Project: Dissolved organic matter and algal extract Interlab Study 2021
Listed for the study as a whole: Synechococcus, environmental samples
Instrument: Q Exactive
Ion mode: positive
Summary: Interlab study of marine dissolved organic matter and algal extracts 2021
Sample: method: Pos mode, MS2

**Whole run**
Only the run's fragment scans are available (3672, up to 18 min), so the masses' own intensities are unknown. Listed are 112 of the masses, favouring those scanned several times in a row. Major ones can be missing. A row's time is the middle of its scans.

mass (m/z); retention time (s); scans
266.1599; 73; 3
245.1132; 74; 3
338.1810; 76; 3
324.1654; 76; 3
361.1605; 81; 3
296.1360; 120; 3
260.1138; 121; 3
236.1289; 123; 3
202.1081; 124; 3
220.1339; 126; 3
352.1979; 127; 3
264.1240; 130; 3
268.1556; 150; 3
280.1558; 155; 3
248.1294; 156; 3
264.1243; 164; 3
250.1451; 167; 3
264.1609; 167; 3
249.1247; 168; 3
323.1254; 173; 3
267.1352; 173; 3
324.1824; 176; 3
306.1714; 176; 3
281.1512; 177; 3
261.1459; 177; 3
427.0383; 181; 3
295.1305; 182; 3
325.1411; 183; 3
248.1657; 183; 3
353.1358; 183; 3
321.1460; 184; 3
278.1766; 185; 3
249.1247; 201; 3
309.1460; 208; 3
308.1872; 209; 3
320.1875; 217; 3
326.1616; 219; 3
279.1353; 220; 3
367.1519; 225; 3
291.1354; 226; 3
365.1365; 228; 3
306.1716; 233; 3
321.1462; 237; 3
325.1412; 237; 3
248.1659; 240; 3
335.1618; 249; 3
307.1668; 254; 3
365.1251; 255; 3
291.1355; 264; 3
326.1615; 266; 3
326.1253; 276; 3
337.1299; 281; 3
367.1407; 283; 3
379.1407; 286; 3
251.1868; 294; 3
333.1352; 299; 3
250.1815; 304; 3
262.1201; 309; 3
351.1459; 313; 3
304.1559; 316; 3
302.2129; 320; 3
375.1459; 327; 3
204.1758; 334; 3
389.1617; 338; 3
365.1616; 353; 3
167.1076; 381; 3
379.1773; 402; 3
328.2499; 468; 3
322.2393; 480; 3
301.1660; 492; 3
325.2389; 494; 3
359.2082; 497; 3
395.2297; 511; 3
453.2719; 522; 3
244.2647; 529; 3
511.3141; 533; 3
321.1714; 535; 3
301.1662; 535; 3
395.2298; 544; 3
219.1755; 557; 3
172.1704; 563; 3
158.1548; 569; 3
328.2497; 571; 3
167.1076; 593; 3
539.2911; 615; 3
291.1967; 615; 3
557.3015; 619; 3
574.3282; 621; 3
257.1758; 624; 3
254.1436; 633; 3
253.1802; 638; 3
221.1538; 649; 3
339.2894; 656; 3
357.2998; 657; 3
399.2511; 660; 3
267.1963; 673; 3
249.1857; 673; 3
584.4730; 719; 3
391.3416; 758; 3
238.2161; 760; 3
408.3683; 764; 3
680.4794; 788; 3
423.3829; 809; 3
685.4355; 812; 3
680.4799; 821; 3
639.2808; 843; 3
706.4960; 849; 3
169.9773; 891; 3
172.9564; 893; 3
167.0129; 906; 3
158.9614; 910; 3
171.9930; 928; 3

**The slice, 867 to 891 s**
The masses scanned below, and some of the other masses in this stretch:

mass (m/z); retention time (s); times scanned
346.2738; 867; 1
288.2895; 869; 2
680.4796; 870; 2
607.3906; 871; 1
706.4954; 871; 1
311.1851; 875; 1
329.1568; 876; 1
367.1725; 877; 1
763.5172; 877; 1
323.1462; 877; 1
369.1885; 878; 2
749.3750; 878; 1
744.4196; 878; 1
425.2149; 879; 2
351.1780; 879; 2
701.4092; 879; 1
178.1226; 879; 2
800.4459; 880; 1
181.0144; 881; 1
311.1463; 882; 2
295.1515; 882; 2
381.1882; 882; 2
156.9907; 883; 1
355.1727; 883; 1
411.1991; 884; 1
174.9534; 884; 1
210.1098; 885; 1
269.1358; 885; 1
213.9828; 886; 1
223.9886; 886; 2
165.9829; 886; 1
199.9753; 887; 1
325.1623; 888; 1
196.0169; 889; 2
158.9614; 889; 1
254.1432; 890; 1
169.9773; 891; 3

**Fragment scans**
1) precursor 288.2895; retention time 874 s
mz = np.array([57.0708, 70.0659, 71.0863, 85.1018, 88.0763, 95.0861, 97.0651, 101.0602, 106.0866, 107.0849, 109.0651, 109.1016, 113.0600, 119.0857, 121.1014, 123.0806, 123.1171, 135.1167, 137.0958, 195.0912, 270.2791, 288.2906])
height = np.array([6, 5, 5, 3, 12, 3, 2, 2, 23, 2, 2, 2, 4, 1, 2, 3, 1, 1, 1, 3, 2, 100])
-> Composition C17H38NO2+; not identified further. A better scan would help confirm this.

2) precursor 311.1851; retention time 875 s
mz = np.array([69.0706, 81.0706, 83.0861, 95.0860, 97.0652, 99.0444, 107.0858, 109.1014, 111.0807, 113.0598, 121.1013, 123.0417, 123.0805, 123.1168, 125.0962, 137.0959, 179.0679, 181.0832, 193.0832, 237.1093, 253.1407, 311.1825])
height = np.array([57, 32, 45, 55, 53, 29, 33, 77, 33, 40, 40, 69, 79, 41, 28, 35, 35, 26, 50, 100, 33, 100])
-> By mass alone: 123.1168 C9H15+, 109.1014 C8H13+, 95.0860 C7H11+, 83.0861 C6H11+, 69.0706 C5H9+.

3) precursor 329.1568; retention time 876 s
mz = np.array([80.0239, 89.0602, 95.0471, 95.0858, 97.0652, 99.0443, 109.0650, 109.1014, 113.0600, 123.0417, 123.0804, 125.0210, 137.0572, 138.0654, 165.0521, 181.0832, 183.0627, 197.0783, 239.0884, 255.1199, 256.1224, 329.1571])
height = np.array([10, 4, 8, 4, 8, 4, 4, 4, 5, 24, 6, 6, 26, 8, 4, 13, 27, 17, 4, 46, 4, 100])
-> C14H26NaO7+; most likely C14H26O7 as [M+Na]+. No structure assigned.

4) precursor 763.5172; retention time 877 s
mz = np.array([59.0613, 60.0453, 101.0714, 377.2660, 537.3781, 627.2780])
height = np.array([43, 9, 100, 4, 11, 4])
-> By mass alone: 101.0714 C4H9N2O+, 60.0453 C2H6NO+, 59.0613 C2H7N2+.

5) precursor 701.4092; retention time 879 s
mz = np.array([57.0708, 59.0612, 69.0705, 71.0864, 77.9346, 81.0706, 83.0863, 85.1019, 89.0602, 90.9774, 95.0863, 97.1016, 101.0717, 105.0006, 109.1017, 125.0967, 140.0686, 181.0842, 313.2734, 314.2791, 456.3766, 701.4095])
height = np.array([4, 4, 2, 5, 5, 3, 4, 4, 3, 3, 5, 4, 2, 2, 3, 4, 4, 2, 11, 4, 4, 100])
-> Tentative formulas, best first: C42H52F3N4O2+ 0.32. By mass alone: 95.0863 C7H11+, 85.1019 C6H13+, 83.0863 C6H11+, 71.0864 C5H11+, 57.0708 C4H9+.

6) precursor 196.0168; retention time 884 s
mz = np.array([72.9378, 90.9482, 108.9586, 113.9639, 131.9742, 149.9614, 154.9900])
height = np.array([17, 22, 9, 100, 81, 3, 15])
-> Likely inorganic or metal-containing ion.

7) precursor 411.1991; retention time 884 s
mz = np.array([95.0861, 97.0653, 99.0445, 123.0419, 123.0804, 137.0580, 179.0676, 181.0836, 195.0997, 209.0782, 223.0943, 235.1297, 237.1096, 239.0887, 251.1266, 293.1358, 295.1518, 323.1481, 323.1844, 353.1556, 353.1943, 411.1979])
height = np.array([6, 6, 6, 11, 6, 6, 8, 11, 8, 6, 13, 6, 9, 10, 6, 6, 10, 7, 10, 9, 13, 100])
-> By mass alone: 95.0861 C7H11+.

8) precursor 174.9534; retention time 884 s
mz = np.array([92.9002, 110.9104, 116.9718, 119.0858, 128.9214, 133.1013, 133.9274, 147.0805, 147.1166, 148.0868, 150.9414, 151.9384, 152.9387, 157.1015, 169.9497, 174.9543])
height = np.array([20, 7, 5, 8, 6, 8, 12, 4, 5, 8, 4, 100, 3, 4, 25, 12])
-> Likely inorganic or metal-containing ion.

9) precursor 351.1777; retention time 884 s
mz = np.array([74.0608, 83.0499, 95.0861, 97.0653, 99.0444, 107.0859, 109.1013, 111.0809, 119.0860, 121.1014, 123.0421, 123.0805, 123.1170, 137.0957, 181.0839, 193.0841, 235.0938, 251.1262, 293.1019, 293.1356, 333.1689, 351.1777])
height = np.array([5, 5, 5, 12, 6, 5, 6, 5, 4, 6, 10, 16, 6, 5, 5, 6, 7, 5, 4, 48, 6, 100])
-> Ion formula probably C17H28NaO6+. A better scan would help confirm this.

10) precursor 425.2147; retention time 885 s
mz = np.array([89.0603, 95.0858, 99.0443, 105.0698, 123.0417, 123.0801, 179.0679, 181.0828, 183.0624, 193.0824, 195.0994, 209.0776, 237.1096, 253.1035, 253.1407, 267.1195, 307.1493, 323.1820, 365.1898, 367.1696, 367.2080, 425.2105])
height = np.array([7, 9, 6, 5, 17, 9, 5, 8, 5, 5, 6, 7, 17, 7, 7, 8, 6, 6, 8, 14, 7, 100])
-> By mass alone: 105.0698 C8H9+, 95.0858 C7H11+, 89.0603 C4H9O2+.

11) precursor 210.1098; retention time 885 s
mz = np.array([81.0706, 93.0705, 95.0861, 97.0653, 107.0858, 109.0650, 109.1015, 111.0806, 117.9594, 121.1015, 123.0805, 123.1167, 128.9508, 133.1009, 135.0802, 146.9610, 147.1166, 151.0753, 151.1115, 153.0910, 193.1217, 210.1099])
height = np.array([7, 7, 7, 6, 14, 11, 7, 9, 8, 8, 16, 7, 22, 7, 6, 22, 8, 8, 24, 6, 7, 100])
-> By mass alone: 109.1015 C8H13+, 95.0861 C7H11+, 81.0706 C6H9+.

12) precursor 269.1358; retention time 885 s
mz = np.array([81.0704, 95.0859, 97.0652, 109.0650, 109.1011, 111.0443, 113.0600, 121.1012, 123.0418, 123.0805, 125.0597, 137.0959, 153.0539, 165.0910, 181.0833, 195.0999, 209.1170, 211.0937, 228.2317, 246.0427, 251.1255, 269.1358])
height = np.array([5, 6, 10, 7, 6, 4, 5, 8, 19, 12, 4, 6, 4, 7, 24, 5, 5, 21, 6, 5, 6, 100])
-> Assigned ions: 165.0910 C10H13O2+, 137.0959 C9H13O+, 123.0418 C5H8NaO2+, 109.1011 C8H13+, 109.0650 C7H9O+, 97.0652 C6H9O+. C12H22NaO5+; most likely C12H22O5 as [M+Na]+. No structure assigned.

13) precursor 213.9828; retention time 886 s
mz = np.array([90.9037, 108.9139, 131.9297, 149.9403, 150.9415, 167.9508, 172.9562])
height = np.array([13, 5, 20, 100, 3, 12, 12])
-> Likely inorganic or metal-containing ion.

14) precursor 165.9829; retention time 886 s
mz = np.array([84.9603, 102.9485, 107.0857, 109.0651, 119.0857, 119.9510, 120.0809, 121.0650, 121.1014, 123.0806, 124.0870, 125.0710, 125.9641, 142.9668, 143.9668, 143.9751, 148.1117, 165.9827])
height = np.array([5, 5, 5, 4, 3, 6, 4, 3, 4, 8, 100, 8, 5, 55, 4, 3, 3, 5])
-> Likely inorganic or metal-containing ion. A better scan would help confirm this.

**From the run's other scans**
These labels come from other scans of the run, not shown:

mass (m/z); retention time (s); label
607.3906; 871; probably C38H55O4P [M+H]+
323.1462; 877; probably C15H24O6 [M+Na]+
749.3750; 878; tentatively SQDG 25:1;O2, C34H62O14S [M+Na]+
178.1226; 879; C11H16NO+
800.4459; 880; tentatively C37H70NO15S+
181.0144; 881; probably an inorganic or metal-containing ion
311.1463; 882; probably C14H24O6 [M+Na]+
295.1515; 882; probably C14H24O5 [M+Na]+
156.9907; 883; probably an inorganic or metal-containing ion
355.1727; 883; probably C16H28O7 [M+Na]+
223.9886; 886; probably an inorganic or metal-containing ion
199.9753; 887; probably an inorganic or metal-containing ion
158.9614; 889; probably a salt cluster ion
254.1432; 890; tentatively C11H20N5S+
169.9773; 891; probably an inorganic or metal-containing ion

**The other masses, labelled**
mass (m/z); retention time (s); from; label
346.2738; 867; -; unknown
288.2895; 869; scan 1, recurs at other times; probably C17H38NO2+ (perhaps background, or a peak's tail)
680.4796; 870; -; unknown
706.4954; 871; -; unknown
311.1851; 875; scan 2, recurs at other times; unknown (perhaps background, or a peak's tail)
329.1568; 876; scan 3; probably C14H26O7 [M+Na]+
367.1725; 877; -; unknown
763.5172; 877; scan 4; unknown
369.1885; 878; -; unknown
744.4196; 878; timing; probably [M+NH4]+ of the molecule that gives 749.3750 (tentatively SQDG 25:1;O2)
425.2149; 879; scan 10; unknown
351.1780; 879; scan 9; tentatively C17H28NaO6+
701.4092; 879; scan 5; unknown
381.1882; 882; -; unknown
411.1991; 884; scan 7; unknown
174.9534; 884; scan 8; probably an inorganic or metal-containing ion
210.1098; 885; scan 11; unknown
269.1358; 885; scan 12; probably C12H22O5 [M+Na]+
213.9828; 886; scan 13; probably an inorganic or metal-containing ion
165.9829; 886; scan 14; probably an inorganic or metal-containing ion
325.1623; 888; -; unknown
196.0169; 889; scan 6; probably an inorganic or metal-containing ion

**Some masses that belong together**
- At 878 s, 2 masses probably come from one molecule, tentatively SQDG 25:1;O2 (C34H62O14S): 749.3750 [M+Na]+ and 744.4196 [M+NH4]+.